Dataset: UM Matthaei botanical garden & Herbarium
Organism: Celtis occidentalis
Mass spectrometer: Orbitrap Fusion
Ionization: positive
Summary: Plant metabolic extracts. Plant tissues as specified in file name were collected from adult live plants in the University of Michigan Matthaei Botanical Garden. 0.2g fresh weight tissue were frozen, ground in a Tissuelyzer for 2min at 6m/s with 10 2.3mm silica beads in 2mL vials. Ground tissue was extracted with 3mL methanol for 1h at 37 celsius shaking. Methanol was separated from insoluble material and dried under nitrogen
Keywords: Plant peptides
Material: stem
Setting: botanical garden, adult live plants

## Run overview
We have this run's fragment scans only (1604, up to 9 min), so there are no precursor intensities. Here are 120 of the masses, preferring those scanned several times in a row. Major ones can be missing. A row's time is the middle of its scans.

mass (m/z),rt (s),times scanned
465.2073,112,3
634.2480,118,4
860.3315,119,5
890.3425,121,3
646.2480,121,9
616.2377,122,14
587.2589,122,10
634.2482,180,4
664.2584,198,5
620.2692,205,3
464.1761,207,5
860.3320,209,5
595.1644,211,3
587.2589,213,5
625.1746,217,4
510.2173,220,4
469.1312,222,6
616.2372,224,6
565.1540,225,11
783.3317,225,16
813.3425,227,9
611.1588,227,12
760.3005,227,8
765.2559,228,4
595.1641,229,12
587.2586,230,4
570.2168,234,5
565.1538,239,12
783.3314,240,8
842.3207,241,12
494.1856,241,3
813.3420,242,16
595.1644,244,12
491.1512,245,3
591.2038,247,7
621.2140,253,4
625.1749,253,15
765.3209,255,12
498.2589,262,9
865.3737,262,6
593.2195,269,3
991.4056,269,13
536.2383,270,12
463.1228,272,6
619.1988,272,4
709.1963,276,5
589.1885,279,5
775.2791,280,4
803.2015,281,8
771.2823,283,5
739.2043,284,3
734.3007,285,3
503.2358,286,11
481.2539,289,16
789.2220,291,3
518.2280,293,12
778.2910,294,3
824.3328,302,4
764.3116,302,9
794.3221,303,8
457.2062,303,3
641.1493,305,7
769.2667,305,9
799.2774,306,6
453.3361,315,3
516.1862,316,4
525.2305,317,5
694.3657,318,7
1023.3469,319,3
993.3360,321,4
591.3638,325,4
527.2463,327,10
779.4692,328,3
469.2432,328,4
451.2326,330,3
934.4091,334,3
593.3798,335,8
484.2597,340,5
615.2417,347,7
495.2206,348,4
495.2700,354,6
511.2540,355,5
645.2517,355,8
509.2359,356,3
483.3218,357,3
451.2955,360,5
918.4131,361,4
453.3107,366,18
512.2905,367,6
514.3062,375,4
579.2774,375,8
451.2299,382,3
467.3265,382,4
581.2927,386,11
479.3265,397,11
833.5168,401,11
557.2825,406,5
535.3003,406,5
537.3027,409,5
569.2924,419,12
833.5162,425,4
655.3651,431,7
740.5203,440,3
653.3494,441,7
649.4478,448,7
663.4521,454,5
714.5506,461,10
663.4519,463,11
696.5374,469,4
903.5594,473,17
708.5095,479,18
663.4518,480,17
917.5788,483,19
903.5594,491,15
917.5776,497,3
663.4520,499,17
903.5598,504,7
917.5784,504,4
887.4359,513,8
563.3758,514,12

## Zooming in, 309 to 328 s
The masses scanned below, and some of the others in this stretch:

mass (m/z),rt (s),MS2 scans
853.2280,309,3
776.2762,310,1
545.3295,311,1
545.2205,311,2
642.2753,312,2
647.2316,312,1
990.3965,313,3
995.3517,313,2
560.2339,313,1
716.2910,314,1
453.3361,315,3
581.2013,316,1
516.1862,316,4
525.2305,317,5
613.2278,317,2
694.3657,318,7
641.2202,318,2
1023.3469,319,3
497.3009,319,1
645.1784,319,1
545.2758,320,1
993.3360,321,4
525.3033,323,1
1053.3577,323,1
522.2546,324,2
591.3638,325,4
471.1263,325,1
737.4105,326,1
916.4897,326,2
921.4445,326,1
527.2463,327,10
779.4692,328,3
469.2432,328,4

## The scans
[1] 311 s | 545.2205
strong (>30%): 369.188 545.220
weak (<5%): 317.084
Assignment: Best ion formula, uncertain: C23H38NaO13+. Another ion of the same compound would help confirm this. (p = 0.70).
Peak formulas, by exact mass: 369.188 = C17H30NaO7+ | 545.220 = C23H38NaO13+ (precursor)

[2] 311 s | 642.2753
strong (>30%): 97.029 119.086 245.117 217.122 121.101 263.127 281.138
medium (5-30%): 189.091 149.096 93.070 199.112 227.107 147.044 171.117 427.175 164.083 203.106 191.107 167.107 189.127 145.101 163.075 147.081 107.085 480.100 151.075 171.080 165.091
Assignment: Ion C30H44NO14+, likely [M+NH4]+ of C30H40O14; structure open. (p = 0.97).
Peak formulas, by exact mass: 93.070 = C7H9+ | 97.029 = C5H5O2+ | 107.085 = C8H11+ | 119.086 = C9H11+ | 121.101 = C9H13+ | 145.101 = C11H13+ | 147.044 = C9H7O2+ | 147.081 = C10H11O+ | 149.096 = C10H13O+ | 151.075 = C9H11O2+ | 163.075 = C10H11O2+ | 165.091 = C10H13O2+ | 167.107 = C10H15O2+ | 171.080 = C12H11O+ | 171.117 = C13H15+ | 189.091 = C12H13O2+ | 189.127 = C13H17O+ | 191.107 = C12H15O2+ | 199.112 = C14H15O+ | 203.106 = C13H15O2+ | 217.122 = C14H17O2+ | 227.107 = C15H15O2+ | 245.117 = C15H17O3+ | 263.127 = C15H19O4+ | 281.138 = C15H21O5+

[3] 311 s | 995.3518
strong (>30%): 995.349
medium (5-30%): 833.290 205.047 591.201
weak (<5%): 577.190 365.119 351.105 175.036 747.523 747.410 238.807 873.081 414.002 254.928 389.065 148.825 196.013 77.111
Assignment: Ion C48H60NaO21+, likely [M+Na]+ of C48H60O21; structure open. This scan alone may not settle the call. (p = 0.85).
Peak formulas, by exact mass: 175.036 = C8H8NaO3+ | 205.047 = C9H10NaO4+ | 351.105 = C15H20NaO8+ | 365.119 = C25H17O3+ | 833.290 = C40H49O19+ | 995.349 = C48H60NaO21+ (precursor)

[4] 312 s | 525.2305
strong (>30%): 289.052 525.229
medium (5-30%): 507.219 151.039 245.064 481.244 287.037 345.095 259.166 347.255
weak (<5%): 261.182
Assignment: Ion C24H38NaO11+, likely [M+Na]+ of C24H38O11; structure open. (p = 0.92).
Peak formulas, by exact mass: 151.039 = C8H7O3+ | 245.064 = C8H14NaO7+ | 259.166 = C15H24NaO2+ | 261.182 = C15H26NaO2+ | 287.037 = C9H12NaO9+ | 289.052 = C9H14NaO9+ | 347.255 = C20H36NaO3+ | 507.219 = C24H36NaO10+ (H2O lost) | 525.229 = C24H38NaO11+ (precursor)

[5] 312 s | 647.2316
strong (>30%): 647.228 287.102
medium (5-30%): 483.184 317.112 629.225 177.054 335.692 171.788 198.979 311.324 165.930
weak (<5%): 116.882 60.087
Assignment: Comes out with scan 2, and the two masses fit one molecule, C30H40O14, as [M+NH4]+ there and [M+Na]+ here. The ion is then C30H40NaO14+.

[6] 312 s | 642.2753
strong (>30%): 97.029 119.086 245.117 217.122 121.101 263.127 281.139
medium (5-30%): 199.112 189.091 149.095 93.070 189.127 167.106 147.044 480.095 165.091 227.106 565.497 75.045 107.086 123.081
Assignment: Ion C30H44NO14+, likely [M+NH4]+ of C30H40O14; structure open. (p = 0.96).
Peak formulas, by exact mass: 75.045 = C3H7O2+ | 93.070 = C7H9+ | 97.029 = C5H5O2+ | 107.086 = C8H11+ | 119.086 = C9H11+ | 121.101 = C9H13+ | 123.081 = C8H11O+ | 147.044 = C9H7O2+ | 149.095 = C10H13O+ | 165.091 = C10H13O2+ | 167.106 = C10H15O2+ | 189.091 = C12H13O2+ | 189.127 = C13H17O+ | 199.112 = C14H15O+ | 217.122 = C14H17O2+ | 227.106 = C15H15O2+ | 245.117 = C15H17O3+ | 263.127 = C15H19O4+ | 281.139 = C15H21O5+

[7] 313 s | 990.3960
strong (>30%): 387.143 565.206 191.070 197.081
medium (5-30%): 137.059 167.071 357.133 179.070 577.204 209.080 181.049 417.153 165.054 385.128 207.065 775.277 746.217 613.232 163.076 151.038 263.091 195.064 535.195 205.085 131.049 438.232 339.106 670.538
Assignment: Elutes with scan 3, and the two masses fit one molecule, C48H60O21, as [M+Na]+ there and [M+NH4]+ here. That would make the ion C48H64NO21+.
Peak formulas, by exact mass: 131.049 = C9H7O+ | 137.059 = C8H9O2+ | 151.038 = C8H7O3+ | 163.076 = C10H11O2+ | 165.054 = C9H9O3+ | 167.071 = C9H11O3+ | 179.070 = C10H11O3+ | 181.049 = C9H9O4+ | 191.070 = C11H11O3+ | 197.081 = C10H13O4+ | 205.085 = C12H13O3+ | 207.065 = C11H11O4+ | 209.080 = C11H13O4+ | 263.091 = C14H15O5+ | 357.133 = C20H21O6+ | 385.128 = C21H21O7+ | 387.143 = C21H23O7+ | 417.153 = C22H25O8+ | 438.232 = C19H36NO10+ | 565.206 = C31H33O10+ | 613.232 = C25H41O17+ | 746.217 = C31H40NO20+

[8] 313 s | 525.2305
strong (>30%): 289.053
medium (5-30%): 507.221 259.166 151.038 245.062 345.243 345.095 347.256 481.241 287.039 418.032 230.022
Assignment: Ion C24H38NaO11+, likely [M+Na]+ of C24H38O11; structure open. (p = 0.91).
Peak formulas, by exact mass: 151.038 = C8H7O3+ | 245.062 = C8H14NaO7+ | 259.166 = C15H24NaO2+ | 289.053 = C9H14NaO9+ | 345.243 = C22H33O3+ | 347.256 = C20H36NaO3+ | 481.241 = C23H38NaO9+ (CO2 lost) | 507.221 = C24H36NaO10+ (H2O lost)

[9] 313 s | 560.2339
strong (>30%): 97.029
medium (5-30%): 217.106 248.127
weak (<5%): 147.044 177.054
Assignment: Best ion formula, uncertain: C25H38NO13+. (p = 0.70).
Peak formulas, by exact mass: 97.029 = C5H5O2+ | 147.044 = C9H7O2+ | 217.106 = C10H17O5+ | 248.127 = C14H18NO3+

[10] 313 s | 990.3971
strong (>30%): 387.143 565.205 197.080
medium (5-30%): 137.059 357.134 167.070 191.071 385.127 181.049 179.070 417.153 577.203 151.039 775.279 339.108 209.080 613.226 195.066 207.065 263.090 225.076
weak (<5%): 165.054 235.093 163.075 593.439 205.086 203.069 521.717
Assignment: Elutes with scan 3, and the two masses fit one molecule, C48H60O21, as [M+Na]+ there and [M+NH4]+ here. The ion is then C48H64NO21+.
Peak formulas, by exact mass: 137.059 = C8H9O2+ | 151.039 = C8H7O3+ | 163.075 = C10H11O2+ | 165.054 = C9H9O3+ | 167.070 = C9H11O3+ | 179.070 = C10H11O3+ | 181.049 = C9H9O4+ | 191.071 = C11H11O3+ | 195.066 = C10H11O4+ | 197.080 = C10H13O4+ | 205.086 = C12H13O3+ | 207.065 = C11H11O4+ | 209.080 = C11H13O4+ | 225.076 = C11H13O5+ | 339.108 = C16H19O8+ | 357.134 = C20H21O6+ | 385.127 = C21H21O7+ | 387.143 = C21H23O7+ | 417.153 = C32H19N+• | 565.205 = C31H33O10+ | 577.203 = C24H35NO15+• | 613.226 = C32H37O12+ | 775.279 = C38H47O17+

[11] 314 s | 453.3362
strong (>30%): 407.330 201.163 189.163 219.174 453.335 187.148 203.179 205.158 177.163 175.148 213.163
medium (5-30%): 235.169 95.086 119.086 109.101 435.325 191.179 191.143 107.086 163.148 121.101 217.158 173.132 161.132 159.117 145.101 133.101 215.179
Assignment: Ion formula C30H45O3+; adduct and structure open. (p = 1.00).
Peak formulas, by exact mass: 95.086 = C7H11+ | 107.086 = C8H11+ | 109.101 = C8H13+ | 119.086 = C9H11+ | 121.101 = C9H13+ | 133.101 = C10H13+ | 145.101 = C11H13+ | 159.117 = C12H15+ | 161.132 = C12H17+ | 163.148 = C12H19+ | 173.132 = C13H17+ | 175.148 = C13H19+ | 177.163 = C13H21+ | 187.148 = C14H19+ | 189.163 = C14H21+ | 191.143 = C13H19O+ | 201.163 = C15H21+ | 203.179 = C15H23+ | 205.158 = C14H21O+ | 213.163 = C16H21+ | 215.179 = C16H23+ | 217.158 = C15H21O+ | 219.174 = C15H23O+ | 235.169 = C15H23O2+ | 407.330 = C29H43O+ (CH2O2 lost) | 435.325 = C30H43O2+ (H2O lost) | 453.335 = C30H45O3+ (precursor)

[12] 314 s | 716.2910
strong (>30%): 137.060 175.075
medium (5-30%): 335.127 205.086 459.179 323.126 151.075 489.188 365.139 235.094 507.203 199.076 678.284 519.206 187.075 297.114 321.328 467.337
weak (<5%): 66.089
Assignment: Ion C36H46NO14+, likely [M+NH4]+ of C36H42O14; structure open. (p = 0.98).
Peak formulas, by exact mass: 137.060 = C8H9O2+ | 151.075 = C9H11O2+ | 175.075 = C11H11O2+ | 187.075 = C12H11O2+ | 199.076 = C13H11O2+ | 205.086 = C12H13O3+ | 297.114 = C18H17O4+ | 335.127 = C21H19O4+ | 365.139 = C22H21O5+ | 459.179 = C28H27O6+ | 507.203 = C29H31O8+ | 519.206 = C23H35O13+

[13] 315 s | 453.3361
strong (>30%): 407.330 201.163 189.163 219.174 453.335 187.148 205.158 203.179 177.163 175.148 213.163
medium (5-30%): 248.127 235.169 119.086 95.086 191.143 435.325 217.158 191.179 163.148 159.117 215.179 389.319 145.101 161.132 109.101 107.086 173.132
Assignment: Ion formula C30H45O3+; adduct and structure open. (p = 1.00).
Peak formulas, by exact mass: 95.086 = C7H11+ | 107.086 = C8H11+ | 109.101 = C8H13+ | 119.086 = C9H11+ | 145.101 = C11H13+ | 159.117 = C12H15+ | 161.132 = C12H17+ | 163.148 = C12H19+ | 173.132 = C13H17+ | 175.148 = C13H19+ | 177.163 = C13H21+ | 187.148 = C14H19+ | 189.163 = C14H21+ | 191.143 = C13H19O+ | 191.179 = C14H23+ | 201.163 = C15H21+ | 203.179 = C15H23+ | 205.158 = C14H21O+ | 213.163 = C16H21+ | 215.179 = C16H23+ | 217.158 = C15H21O+ | 219.174 = C15H23O+ | 235.169 = C15H23O2+ | 389.319 = C29H41+ (CH2O2 + H2O lost) | 407.330 = C29H43O+ (CH2O2 lost) | 435.325 = C30H43O2+ (H2O lost) | 453.335 = C30H45O3+ (precursor)

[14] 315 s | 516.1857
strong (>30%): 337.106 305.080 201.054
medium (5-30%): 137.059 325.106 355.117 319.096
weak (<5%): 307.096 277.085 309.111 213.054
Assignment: Ion C26H30NO10+, likely [M+NH4]+ of C26H26O10; structure open. (p = 0.93).
Peak formulas, by exact mass: 137.059 = C8H9O2+ | 201.054 = C12H9O3+ | 277.085 = C18H13O3+ | 305.080 = C19H13O4+ | 307.096 = C19H15O4+ | 319.096 = C20H15O4+ | 325.106 = C19H17O5+ | 337.106 = C20H17O5+ | 355.117 = C20H19O6+

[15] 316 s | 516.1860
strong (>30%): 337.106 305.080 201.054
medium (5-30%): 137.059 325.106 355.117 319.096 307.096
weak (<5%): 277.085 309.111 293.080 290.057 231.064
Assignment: Ion C26H30NO10+, likely [M+NH4]+ of C26H26O10; structure open. (p = 0.93).
Peak formulas, by exact mass: 137.059 = C8H9O2+ | 201.054 = C12H9O3+ | 277.085 = C18H13O3+ | 305.080 = C19H13O4+ | 307.096 = C19H15O4+ | 319.096 = C20H15O4+ | 325.106 = C19H17O5+ | 337.106 = C20H17O5+ | 355.117 = C20H19O6+

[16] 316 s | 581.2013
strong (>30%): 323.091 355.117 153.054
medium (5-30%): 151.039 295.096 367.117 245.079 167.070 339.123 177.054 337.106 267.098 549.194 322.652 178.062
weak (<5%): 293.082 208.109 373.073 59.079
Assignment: Best ion formula, uncertain: C31H33O11+. This scan alone may not settle the call. (p = 0.77).
Peak formulas, by exact mass: 151.039 = C8H7O3+ | 153.054 = C8H9O3+ | 167.070 = C9H11O3+ | 177.054 = C10H9O3+ | 293.082 = C18H13O4+ | 295.096 = C18H15O4+ | 323.091 = C19H15O5+ | 337.106 = C20H17O5+ | 339.123 = C20H19O5+ | 355.117 = C20H19O6+ | 367.117 = C21H19O6+ | 373.073 = C22H13O6+

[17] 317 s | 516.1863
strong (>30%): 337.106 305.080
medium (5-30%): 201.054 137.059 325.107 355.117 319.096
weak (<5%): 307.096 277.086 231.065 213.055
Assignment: Ion C26H30NO10+, likely [M+NH4]+ of C26H26O10; structure open. (p = 0.93). Likely class: 2-arylbenzofuran flavonoids.
Peak formulas, by exact mass: 137.059 = C8H9O2+ | 201.054 = C12H9O3+ | 305.080 = C19H13O4+ | 307.096 = C19H15O4+ | 319.096 = C20H15O4+ | 325.107 = C19H17O5+ | 337.106 = C20H17O5+ | 355.117 = C20H19O6+

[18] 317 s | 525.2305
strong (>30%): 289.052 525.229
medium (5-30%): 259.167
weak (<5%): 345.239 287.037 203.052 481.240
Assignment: Ion C24H38NaO11+, likely [M+Na]+ of C24H38O11; structure open. (p = 0.92).
Peak formulas, by exact mass: 203.052 = C6H12NaO6+ | 259.167 = C15H24NaO2+ | 287.037 = C9H12NaO9+ | 289.052 = C9H14NaO9+ | 345.239 = C20H34NaO3+ | 525.229 = C24H38NaO11+ (precursor)

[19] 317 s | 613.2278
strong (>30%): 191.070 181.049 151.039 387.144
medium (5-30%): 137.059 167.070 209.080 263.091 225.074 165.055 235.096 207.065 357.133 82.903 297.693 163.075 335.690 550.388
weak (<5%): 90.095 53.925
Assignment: Ion C32H37O12+, likely [M+H]+ of C32H36O12; structure open. (p = 0.87).
Peak formulas, by exact mass: 137.059 = C8H9O2+ | 151.039 = C8H7O3+ | 163.075 = C10H11O2+ | 165.055 = C9H9O3+ | 167.070 = C9H11O3+ | 181.049 = C9H9O4+ | 191.070 = C11H11O3+ | 207.065 = C11H11O4+ | 235.096 = C13H15O4+ | 263.091 = C14H15O5+ | 357.133 = C20H21O6+ | 387.144 = C21H23O7+

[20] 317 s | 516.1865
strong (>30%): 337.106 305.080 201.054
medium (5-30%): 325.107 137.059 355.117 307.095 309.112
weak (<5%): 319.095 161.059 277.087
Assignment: Ion C26H30NO10+, likely [M+NH4]+ of C26H26O10; structure open. (p = 0.93).
Peak formulas, by exact mass: 137.059 = C8H9O2+ | 201.054 = C12H9O3+ | 305.080 = C19H13O4+ | 309.112 = C19H17O4+ | 325.107 = C19H17O5+ | 337.106 = C20H17O5+ | 355.117 = C20H19O6+

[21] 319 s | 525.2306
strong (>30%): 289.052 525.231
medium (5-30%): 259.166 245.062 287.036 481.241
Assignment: Ion C24H38NaO11+, likely [M+Na]+ of C24H38O11; structure open. (p = 0.95).
Peak formulas, by exact mass: 245.062 = C8H14NaO7+ | 259.166 = C15H24NaO2+ | 289.052 = C9H14NaO9+ | 481.241 = C23H38NaO9+ (CO2 lost) | 525.231 = C24H38NaO11+ (precursor)

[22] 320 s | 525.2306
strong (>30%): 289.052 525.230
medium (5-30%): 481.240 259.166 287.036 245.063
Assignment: Ion C24H38NaO11+, likely [M+Na]+ of C24H38O11; structure open. (p = 0.95).
Peak formulas, by exact mass: 245.063 = C8H14NaO7+ | 259.166 = C15H24NaO2+ | 289.052 = C9H14NaO9+ | 481.240 = C23H38NaO9+ (CO2 lost) | 525.230 = C24H38NaO11+ (precursor)

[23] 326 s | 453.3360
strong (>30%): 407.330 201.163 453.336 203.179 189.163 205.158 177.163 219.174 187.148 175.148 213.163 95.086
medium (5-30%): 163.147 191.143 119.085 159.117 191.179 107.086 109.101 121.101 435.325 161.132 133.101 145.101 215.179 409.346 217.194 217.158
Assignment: Ion formula C30H45O3+; adduct and structure open. (p = 1.00).
Peak formulas, by exact mass: 95.086 = C7H11+ | 107.086 = C8H11+ | 109.101 = C8H13+ | 119.085 = C9H11+ | 121.101 = C9H13+ | 133.101 = C10H13+ | 145.101 = C11H13+ | 159.117 = C12H15+ | 161.132 = C12H17+ | 163.147 = C12H19+ | 175.148 = C13H19+ | 177.163 = C13H21+ | 187.148 = C14H19+ | 189.163 = C14H21+ | 191.143 = C13H19O+ | 191.179 = C14H23+ | 201.163 = C15H21+ | 203.179 = C15H23+ | 205.158 = C14H21O+ | 213.163 = C16H21+ | 215.179 = C16H23+ | 217.158 = C15H21O+ | 217.194 = C16H25+ | 219.174 = C15H23O+ | 407.330 = C29H43O+ (CH2O2 lost) | 409.346 = C29H45O+ (CO2 lost) | 435.325 = C30H43O2+ (H2O lost) | 453.336 = C30H45O3+ (precursor)

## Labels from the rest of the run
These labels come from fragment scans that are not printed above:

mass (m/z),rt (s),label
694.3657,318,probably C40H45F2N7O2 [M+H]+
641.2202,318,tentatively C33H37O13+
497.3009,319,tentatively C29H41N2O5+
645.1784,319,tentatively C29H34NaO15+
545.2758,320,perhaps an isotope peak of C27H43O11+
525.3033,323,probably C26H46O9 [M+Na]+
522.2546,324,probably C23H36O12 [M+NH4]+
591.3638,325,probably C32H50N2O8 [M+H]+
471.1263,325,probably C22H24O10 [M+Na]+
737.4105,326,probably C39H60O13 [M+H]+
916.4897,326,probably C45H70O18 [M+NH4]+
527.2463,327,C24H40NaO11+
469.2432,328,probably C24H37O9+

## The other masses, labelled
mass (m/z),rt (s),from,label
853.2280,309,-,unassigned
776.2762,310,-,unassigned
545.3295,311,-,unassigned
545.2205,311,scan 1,tentatively C23H38NaO13+
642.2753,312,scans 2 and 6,probably C30H40O14 [M+NH4]+
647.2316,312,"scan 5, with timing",probably [M+Na]+ of the molecule that gives 642.2753 (C30H40O14)
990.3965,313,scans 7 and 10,probably C48H60O21 [M+NH4]+
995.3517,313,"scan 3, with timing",probably [M+Na]+ of the molecule that gives 990.3965 (C48H60O21)
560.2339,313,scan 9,tentatively C25H38NO13+
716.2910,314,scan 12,probably C36H42O14 [M+NH4]+
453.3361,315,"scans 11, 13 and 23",C30H45O3+
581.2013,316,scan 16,tentatively C31H33O11+
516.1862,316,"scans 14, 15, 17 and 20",probably C26H26O10 [M+NH4]+
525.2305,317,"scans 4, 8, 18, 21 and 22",probably C24H38O11 [M+Na]+
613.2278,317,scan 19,probably C32H36O12 [M+H]+
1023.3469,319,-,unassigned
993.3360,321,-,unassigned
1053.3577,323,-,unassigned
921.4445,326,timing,probably [M+Na]+ of the molecule that gives 916.4897 (C45H70O18)
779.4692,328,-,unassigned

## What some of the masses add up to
- At 312 s, 2 masses probably come from one molecule, C30H40O14: 642.2753 [M+NH4]+ and 647.2316 [M+Na]+.
- At 313 s, 2 masses probably come from one molecule, C48H60O21: 990.3965 [M+NH4]+ and 995.3517 [M+Na]+.
- At 326 s, 2 masses probably come from one molecule, C45H70O18: 916.4897 [M+NH4]+ and 921.4445 [M+Na]+.